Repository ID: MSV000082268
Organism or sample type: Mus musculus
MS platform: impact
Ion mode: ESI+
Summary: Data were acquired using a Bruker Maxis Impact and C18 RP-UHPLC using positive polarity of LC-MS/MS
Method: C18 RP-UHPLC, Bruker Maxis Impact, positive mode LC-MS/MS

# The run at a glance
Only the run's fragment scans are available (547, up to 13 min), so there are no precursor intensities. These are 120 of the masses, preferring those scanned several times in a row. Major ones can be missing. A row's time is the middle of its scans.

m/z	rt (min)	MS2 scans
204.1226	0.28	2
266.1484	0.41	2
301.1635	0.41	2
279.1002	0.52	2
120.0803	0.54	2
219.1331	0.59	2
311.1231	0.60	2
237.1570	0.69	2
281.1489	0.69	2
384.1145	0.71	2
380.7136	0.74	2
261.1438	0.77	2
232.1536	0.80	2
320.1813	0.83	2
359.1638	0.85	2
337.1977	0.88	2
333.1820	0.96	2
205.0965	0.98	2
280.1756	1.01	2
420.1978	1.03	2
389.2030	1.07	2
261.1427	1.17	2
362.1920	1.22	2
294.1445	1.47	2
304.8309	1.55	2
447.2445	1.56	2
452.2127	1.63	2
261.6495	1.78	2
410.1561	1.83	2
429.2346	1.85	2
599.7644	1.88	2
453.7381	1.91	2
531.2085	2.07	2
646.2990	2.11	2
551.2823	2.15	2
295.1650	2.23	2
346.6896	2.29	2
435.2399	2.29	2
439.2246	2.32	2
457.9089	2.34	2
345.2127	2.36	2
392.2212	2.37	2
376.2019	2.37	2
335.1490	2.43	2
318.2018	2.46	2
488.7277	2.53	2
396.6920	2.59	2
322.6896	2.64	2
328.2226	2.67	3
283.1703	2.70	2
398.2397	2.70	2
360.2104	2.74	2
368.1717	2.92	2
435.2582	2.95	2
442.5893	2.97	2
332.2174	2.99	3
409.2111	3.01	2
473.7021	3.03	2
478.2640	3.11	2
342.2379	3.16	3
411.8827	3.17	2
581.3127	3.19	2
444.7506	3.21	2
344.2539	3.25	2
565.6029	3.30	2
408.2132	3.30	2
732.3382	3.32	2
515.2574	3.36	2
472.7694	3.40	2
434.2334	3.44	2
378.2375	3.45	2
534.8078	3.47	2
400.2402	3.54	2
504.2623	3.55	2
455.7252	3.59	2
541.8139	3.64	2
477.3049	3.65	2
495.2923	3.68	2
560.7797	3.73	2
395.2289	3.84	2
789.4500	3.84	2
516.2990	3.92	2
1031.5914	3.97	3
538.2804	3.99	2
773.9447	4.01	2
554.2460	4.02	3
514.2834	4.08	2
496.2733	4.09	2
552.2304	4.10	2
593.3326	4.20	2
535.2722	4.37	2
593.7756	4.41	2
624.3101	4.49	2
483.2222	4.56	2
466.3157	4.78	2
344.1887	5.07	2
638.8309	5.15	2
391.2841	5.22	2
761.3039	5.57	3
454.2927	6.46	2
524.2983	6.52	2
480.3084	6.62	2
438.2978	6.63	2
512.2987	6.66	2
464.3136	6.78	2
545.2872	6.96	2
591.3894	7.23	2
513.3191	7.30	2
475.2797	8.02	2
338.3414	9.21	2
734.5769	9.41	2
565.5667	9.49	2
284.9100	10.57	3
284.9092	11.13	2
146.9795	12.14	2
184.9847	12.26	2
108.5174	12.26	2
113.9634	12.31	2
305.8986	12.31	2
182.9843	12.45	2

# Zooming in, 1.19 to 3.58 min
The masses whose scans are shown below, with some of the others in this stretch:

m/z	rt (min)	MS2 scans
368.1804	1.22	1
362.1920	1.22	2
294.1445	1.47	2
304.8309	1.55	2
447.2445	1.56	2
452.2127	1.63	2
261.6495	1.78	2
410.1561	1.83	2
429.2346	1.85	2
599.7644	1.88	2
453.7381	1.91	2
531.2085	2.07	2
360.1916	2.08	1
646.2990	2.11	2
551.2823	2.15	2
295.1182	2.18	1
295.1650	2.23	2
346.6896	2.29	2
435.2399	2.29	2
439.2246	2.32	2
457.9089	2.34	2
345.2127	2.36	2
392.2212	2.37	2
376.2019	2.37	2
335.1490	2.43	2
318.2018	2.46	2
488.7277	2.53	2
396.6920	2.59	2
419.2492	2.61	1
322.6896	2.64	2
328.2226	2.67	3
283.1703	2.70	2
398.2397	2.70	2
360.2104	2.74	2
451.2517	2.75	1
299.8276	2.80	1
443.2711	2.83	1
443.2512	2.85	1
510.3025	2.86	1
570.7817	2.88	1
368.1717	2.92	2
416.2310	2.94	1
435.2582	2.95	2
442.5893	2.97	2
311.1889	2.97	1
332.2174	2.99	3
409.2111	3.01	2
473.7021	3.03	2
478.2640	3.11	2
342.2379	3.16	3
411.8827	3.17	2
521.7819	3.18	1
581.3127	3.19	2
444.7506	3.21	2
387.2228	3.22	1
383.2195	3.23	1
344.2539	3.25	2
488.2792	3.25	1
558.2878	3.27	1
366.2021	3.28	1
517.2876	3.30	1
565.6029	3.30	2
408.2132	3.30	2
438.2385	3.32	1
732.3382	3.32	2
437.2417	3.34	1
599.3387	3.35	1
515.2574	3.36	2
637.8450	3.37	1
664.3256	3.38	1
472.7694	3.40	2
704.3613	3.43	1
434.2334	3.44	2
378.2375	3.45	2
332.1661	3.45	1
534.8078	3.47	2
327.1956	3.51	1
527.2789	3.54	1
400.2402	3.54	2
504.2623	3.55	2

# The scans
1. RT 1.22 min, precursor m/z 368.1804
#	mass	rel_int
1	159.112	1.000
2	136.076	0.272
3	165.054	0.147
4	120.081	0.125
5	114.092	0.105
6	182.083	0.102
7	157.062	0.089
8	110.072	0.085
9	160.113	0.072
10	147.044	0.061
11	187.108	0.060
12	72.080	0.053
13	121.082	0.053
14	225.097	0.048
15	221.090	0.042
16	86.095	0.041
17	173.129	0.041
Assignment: Tentatively Ser-Val-Tyr, CC(C)C(NC(=O)C(N)CO)C(=O)NC(Cc1ccc(O)cc1)C(=O)O or a related isomer (C17H25N3O6, [M+H]+).
Chance of each structure for C17H25N3O6 [M+H]+: Ser-Val-Tyr, CC(C)C(NC(=O)C(N)CO)C(=O)NC(Cc1ccc(O)cc1)C(=O)O, p=0.32; Val-Ser-Tyr, CC(C)C(N)C(=O)NC(CO)C(=O)NC(Cc1ccc(O)cc1)C(=O)O, p=0.09; none of these, p=0.59

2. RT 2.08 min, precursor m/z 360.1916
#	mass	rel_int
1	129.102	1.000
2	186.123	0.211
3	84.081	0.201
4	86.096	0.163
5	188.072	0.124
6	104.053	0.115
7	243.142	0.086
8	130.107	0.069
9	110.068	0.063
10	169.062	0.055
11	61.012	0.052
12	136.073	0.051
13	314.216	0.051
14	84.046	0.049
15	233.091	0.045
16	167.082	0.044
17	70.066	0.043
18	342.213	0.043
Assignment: Tentative composition C19H26N3O4+. This ion alone may not settle the call.

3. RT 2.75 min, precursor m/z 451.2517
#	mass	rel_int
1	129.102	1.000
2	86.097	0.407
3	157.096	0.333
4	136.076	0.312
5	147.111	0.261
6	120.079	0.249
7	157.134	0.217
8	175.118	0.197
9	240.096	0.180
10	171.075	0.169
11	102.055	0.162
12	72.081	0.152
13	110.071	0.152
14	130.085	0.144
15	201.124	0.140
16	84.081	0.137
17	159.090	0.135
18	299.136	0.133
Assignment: Fragments with one fitting formula: 171.075 C7H11N2O3+, 157.096 C7H13N2O2+, 136.076 C8H10NO+, 102.055 C4H8NO2+, 86.097 C5H12N+. Often a marker: 136.076 (tyrosine immonium), 86.097 (leucine or isoleucine immonium); isomers are possible. No formula scored well. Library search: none.

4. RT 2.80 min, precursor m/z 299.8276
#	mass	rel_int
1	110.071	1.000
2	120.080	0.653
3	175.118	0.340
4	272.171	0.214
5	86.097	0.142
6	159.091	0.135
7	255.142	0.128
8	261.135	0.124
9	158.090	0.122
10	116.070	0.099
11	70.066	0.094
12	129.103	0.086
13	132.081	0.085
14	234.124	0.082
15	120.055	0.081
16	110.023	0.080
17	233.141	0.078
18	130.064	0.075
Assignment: Fragments with one fitting formula: 86.097 C5H12N+. No formula scored well. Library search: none.

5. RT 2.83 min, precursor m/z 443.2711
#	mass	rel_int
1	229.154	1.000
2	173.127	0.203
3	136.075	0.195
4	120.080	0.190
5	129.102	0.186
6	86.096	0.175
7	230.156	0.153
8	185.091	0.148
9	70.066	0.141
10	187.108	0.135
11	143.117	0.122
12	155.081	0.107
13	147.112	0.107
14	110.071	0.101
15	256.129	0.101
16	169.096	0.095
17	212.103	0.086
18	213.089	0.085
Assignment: Fragments with one fitting formula: 147.112 C6H15N2O2+, 110.071 C5H8N3+, 86.096 C5H12N+. Often a marker: 86.096 (leucine or isoleucine immonium); isomers are possible. No formula scored well. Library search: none.

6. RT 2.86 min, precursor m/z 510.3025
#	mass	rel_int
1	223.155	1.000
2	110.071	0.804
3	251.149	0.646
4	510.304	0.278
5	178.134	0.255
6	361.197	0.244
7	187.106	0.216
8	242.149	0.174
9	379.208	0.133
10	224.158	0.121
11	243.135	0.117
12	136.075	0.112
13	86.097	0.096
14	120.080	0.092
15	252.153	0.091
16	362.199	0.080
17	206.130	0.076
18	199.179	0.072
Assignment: C23H40N7O6+; most likely C23H39N7O6 as [M+H]+. No structure assigned.

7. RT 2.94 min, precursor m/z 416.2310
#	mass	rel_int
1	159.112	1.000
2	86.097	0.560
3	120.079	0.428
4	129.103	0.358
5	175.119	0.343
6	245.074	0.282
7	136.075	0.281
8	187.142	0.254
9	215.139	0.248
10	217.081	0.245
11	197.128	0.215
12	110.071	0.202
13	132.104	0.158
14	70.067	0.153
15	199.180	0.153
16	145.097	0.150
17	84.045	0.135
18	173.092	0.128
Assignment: Fragments with one fitting formula: 159.112 C7H15N2O2+, 110.071 C5H8N3+. Often a marker: 110.071 (histidine immonium); isomers are possible. No formula scored well. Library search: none.

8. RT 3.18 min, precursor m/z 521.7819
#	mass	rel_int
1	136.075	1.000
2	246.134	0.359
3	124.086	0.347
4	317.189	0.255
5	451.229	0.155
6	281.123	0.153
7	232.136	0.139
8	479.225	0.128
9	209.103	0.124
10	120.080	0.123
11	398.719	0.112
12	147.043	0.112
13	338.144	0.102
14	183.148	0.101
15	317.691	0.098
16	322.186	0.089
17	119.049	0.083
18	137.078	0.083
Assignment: Fragments with one fitting formula: 124.086 C6H10N3+. No formula scored well. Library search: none.

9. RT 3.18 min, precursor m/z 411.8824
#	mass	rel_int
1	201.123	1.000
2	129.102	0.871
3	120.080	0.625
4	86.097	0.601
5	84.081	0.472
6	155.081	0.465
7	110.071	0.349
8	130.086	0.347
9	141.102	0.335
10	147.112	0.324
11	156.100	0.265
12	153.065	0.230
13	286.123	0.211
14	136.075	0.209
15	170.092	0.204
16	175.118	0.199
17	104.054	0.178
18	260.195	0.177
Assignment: Fragments with one fitting formula: 147.112 C6H15N2O2+, 141.102 C7H13N2O+, 136.075 C8H10NO+, 130.086 C6H12NO2+, 86.097 C5H12N+. Often a marker: 136.075 (tyrosine immonium), 86.097 (leucine or isoleucine immonium); isomers are possible. No formula scored well. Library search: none.

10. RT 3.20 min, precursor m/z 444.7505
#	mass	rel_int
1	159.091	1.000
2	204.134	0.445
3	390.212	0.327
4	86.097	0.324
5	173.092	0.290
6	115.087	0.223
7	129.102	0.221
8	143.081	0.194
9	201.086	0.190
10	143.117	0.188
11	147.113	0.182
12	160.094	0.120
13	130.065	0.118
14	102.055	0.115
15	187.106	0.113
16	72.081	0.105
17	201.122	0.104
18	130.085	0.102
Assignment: Fragments with one fitting formula: 159.091 C10H11N2+, 143.117 C7H15N2O+, 143.081 C6H11N2O2+, 115.087 C5H11N2O+, 86.097 C5H12N+. Often a marker: 159.091 (tryptophan immonium), 86.097 (leucine or isoleucine immonium); isomers are possible. No formula scored well. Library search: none.

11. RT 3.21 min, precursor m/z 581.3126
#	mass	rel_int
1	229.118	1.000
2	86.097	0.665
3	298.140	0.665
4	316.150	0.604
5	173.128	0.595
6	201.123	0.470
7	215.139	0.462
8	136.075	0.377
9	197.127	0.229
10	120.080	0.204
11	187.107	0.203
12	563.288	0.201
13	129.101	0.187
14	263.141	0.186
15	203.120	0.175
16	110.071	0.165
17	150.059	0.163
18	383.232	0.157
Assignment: Fragments with one fitting formula: 110.071 C5H8N3+. Often a marker: 110.071 (histidine immonium); isomers are possible. No formula scored well. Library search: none.

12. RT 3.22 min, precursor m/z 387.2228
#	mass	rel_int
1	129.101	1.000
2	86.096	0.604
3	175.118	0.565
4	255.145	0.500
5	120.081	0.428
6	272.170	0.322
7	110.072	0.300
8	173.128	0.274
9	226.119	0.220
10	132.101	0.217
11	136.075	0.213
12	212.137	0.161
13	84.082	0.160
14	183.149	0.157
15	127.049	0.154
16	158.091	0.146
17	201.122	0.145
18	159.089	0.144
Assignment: Fragments with one fitting formula: 158.091 C6H12N3O2+, 136.075 C8H10NO+, 127.049 C5H7N2O2+, 86.096 C5H12N+. Often a marker: 136.075 (tyrosine immonium), 86.096 (leucine or isoleucine immonium); isomers are possible. No formula scored well. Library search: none.

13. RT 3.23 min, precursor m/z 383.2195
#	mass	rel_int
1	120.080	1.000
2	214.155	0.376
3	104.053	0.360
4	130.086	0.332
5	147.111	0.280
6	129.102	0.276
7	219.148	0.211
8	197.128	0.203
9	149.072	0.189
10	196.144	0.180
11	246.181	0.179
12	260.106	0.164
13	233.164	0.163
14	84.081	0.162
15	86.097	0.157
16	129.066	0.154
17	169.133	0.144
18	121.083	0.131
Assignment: Fragments with one fitting formula: 169.133 C9H17N2O+, 130.086 C6H12NO2+. No formula scored well. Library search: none.

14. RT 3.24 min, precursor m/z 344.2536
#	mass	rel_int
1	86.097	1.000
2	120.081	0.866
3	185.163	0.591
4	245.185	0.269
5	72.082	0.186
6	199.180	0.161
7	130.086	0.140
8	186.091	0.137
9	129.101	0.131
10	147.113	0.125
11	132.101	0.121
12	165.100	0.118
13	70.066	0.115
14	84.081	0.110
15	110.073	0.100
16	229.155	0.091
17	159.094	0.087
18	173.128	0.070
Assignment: Tentatively Leu-Ile-Val, CCC(C)C(NC(=O)C(N)CC(C)C)C(=O)NC(C(=O)O)C(C)C or a related isomer (C17H33N3O4, [M+H]+).

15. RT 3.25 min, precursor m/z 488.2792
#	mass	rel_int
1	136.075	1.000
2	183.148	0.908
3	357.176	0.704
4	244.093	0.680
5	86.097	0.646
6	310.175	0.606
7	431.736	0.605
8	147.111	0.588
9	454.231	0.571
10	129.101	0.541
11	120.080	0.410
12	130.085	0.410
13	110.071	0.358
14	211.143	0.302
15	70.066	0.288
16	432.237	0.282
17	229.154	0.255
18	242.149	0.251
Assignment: Fragments with one fitting formula: 136.075 C8H10NO+, 110.071 C5H8N3+, 86.097 C5H12N+. Often a marker: 136.075 (tyrosine immonium), 110.071 (histidine immonium), 86.097 (leucine or isoleucine immonium); isomers are possible. No formula scored well. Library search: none.

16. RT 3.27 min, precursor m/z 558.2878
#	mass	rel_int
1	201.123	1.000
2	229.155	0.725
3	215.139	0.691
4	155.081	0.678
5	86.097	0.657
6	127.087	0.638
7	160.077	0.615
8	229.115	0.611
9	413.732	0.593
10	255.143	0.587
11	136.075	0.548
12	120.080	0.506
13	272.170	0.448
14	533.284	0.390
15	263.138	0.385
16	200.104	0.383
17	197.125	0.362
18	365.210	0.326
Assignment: Fragments with one fitting formula: 155.081 C7H11N2O2+, 127.087 C6H11N2O+. No formula scored well. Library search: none.

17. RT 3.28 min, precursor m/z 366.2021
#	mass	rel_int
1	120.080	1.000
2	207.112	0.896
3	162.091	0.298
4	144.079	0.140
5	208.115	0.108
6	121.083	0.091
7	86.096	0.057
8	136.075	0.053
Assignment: C18H28N3O5+; most likely C18H27N3O5 as [M+H]+. No structure assigned.
Chance of each structure for C18H27N3O5 [M+H]+: Ser-Phe-Leu, CC(C)CC(NC(=O)C(Cc1ccccc1)NC(=O)C(N)CO)C(=O)O, p=0.23; Ser-Phe-Ile, CCC(C)C(NC(=O)C(Cc1ccccc1)NC(=O)C(N)CO)C(=O)O, p=0.15; none of these, p=0.62

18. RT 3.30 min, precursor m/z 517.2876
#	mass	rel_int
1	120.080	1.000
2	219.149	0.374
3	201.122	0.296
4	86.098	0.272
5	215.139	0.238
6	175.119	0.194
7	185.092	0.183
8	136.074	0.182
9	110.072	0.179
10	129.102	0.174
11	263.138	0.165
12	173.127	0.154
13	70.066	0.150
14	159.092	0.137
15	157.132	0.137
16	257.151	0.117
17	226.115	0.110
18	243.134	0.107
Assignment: No formula scored well. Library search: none.

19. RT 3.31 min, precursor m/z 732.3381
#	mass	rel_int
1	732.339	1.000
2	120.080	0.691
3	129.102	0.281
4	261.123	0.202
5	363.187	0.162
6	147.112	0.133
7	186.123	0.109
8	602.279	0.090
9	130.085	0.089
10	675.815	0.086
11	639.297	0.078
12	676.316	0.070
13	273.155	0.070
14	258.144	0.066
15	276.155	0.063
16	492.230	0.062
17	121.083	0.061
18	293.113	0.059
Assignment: Fragments with one fitting formula: 147.112 C6H15N2O2+. No formula scored well. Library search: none.

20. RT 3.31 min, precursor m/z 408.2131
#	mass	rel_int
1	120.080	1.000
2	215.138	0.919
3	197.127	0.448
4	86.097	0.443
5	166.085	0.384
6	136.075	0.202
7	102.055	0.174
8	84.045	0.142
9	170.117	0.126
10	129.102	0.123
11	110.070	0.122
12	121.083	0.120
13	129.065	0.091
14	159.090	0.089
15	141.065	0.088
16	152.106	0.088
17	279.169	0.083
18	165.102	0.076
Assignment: Tentatively Glu-Leu-Phe, CC(C)CC(NC(=O)C(N)CCC(=O)O)C(=O)NC(Cc1ccccc1)C(=O)O or a related isomer (C20H29N3O6, [M+H]+). Class: Polypeptides.

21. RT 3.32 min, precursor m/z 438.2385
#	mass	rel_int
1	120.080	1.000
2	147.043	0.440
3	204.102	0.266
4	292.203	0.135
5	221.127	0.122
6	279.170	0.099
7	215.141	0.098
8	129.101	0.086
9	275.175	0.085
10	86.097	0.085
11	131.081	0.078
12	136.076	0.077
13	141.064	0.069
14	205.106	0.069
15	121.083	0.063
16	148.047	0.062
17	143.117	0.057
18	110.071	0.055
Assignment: [M+H]+ of C25H31N3O4; best candidate, uncertain: Dicoumaroyl Spermidine, O=C(C=Cc1ccc(O)cc1)NCCCCNCCCNC(=O)C=Cc1ccc(O)cc1.
Chance of each structure for C25H31N3O4 [M+H]+: Dicoumaroyl Spermidine, O=C(C=Cc1ccc(O)cc1)NCCCCNCCCNC(=O)C=Cc1ccc(O)cc1, p=0.56; O=C1CC(c2ccc(O)cc2)NCCCN(C(=O)C=Cc2ccc(O)cc2)CCCCN1, p=0.14; none of these, p=0.30

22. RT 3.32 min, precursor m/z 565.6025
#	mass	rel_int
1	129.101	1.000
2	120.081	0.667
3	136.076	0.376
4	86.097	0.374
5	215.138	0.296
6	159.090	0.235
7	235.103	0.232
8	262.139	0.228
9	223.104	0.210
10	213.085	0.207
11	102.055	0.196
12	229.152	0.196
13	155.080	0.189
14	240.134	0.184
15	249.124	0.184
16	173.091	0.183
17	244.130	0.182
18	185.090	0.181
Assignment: Tentative composition C37H77N2O+. Some main peaks are unassigned, so the spectrum may be mixed.

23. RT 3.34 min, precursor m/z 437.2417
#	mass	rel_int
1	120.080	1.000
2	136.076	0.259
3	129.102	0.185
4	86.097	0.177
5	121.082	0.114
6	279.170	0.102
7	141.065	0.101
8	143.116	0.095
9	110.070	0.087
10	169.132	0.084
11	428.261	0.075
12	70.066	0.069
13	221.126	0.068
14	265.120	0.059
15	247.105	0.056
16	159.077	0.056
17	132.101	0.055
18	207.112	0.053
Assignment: C21H33N4O6+; most likely C21H32N4O6 as [M+H]+. No structure assigned. This scan alone may not settle the call.

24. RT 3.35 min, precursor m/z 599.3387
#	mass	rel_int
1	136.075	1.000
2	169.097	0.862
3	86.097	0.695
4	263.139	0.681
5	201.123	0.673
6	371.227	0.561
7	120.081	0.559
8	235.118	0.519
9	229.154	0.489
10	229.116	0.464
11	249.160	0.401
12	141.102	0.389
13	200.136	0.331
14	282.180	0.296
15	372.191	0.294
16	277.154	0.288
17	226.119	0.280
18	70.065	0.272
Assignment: C27H47N6O9+; most likely C27H46N6O9 as [M+H]+. No structure assigned. Class: Polypeptides. This scan alone may not settle the call.

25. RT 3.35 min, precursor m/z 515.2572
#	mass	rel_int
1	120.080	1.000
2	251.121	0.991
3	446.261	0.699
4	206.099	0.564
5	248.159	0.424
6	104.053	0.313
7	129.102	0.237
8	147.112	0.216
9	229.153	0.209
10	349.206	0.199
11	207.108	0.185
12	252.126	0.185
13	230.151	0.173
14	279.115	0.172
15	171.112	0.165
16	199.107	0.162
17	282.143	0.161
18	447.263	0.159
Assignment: Fragments with one fitting formula: 147.112 C6H15N2O2+. No formula scored well. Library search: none.

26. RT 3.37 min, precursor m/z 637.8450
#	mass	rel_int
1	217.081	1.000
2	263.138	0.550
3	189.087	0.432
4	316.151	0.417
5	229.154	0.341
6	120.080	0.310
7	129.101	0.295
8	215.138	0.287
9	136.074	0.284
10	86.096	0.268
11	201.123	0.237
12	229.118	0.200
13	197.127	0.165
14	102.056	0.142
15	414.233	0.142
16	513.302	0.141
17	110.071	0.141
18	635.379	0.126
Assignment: Fragments with one fitting formula: 110.071 C5H8N3+, 86.096 C5H12N+. Often a marker: 86.096 (leucine or isoleucine immonium); isomers are possible. No formula scored well. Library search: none.

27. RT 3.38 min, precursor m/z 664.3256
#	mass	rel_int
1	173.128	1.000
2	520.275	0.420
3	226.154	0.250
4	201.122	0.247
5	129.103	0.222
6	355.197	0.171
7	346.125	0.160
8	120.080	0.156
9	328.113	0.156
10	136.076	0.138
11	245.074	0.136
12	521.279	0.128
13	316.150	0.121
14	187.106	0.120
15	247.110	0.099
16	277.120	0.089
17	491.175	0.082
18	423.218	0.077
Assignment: Fragments with one fitting formula: 173.128 C8H17N2O2+, 136.076 C8H10NO+. No formula scored well. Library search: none.

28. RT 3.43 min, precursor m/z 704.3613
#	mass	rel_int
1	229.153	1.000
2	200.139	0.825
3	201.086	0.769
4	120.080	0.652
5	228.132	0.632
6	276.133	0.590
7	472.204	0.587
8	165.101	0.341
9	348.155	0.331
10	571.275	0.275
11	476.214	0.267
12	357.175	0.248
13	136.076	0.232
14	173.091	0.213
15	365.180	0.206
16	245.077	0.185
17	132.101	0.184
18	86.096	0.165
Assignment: C33H50N7O10+; most likely C33H49N7O10 as [M+H]+. No structure assigned.

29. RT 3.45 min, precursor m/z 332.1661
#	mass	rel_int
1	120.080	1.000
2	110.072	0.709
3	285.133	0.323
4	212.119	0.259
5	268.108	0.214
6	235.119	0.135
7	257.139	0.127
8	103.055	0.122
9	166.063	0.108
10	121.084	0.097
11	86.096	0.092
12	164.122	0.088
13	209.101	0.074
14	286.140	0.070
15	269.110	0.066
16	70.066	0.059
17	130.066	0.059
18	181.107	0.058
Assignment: Fragments with one fitting formula: 86.096 C5H12N+. No formula scored well. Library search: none.

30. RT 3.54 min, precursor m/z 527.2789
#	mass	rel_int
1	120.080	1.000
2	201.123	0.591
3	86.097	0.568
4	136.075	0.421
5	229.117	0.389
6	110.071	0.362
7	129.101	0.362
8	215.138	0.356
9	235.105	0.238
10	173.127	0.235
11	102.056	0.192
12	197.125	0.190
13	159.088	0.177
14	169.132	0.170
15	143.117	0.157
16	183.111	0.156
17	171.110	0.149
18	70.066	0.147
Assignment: Fragments with one fitting formula: 110.071 C5H8N3+. Often a marker: 110.071 (histidine immonium); isomers are possible. No formula scored well. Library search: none.

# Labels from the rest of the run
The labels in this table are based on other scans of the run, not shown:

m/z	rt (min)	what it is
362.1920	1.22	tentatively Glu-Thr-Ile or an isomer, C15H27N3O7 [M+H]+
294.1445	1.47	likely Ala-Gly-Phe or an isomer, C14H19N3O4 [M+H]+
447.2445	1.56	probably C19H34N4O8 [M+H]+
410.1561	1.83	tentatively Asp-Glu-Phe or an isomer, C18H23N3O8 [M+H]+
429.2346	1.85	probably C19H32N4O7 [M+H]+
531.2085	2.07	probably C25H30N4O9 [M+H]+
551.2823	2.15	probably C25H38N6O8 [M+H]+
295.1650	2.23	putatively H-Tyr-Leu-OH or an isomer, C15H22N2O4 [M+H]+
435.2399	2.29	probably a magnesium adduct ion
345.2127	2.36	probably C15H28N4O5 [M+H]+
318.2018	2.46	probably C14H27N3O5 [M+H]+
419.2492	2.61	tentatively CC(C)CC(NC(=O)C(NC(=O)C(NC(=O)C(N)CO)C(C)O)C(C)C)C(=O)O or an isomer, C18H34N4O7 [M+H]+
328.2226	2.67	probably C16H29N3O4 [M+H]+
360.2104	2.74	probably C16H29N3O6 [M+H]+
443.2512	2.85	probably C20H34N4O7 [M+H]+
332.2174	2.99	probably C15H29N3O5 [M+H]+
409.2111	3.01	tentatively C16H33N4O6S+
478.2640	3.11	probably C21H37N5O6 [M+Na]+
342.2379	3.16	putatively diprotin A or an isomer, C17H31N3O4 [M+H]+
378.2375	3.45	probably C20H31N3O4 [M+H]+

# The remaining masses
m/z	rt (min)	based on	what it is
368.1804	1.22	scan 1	tentatively Ser-Val-Tyr or an isomer, C17H25N3O6 [M+H]+
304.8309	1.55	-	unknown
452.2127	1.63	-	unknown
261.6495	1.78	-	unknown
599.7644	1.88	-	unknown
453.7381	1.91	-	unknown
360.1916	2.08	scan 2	tentatively C19H26N3O4+
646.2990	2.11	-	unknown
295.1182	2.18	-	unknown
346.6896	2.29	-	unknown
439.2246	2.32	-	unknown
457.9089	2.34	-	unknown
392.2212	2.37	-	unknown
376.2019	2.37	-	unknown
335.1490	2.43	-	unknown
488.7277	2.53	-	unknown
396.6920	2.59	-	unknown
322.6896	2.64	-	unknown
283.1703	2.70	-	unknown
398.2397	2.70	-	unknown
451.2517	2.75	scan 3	unknown
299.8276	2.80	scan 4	unknown
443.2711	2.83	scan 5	unknown
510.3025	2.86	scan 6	probably C23H39N7O6 [M+H]+
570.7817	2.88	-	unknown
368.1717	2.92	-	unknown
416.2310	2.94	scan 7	unknown
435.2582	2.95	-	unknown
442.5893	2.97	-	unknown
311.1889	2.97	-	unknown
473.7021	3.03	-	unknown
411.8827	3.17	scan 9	unknown
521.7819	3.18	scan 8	unknown
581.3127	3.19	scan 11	unknown
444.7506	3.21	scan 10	unknown
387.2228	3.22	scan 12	unknown
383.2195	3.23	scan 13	unknown
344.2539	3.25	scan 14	tentatively Leu-Ile-Val or an isomer, C17H33N3O4 [M+H]+
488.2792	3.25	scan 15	unknown
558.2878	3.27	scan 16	unknown
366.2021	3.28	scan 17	probably C18H27N3O5 [M+H]+
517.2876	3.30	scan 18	unknown
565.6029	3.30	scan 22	tentatively C37H77N2O+ (the spectrum may be mixed)
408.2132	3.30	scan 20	tentatively Glu-Leu-Phe or an isomer, C20H29N3O6 [M+H]+
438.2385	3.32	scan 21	tentatively Dicoumaroyl Spermidine, C25H31N3O4 [M+H]+
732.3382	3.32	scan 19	unknown
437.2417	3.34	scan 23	probably C21H32N4O6 [M+H]+
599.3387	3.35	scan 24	probably C27H46N6O9 [M+H]+
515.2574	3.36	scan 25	unknown
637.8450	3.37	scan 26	unknown
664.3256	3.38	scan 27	unknown
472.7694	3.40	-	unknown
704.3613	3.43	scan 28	probably C33H49N7O10 [M+H]+
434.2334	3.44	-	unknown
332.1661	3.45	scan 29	unknown
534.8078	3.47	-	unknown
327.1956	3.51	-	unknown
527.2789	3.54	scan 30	unknown
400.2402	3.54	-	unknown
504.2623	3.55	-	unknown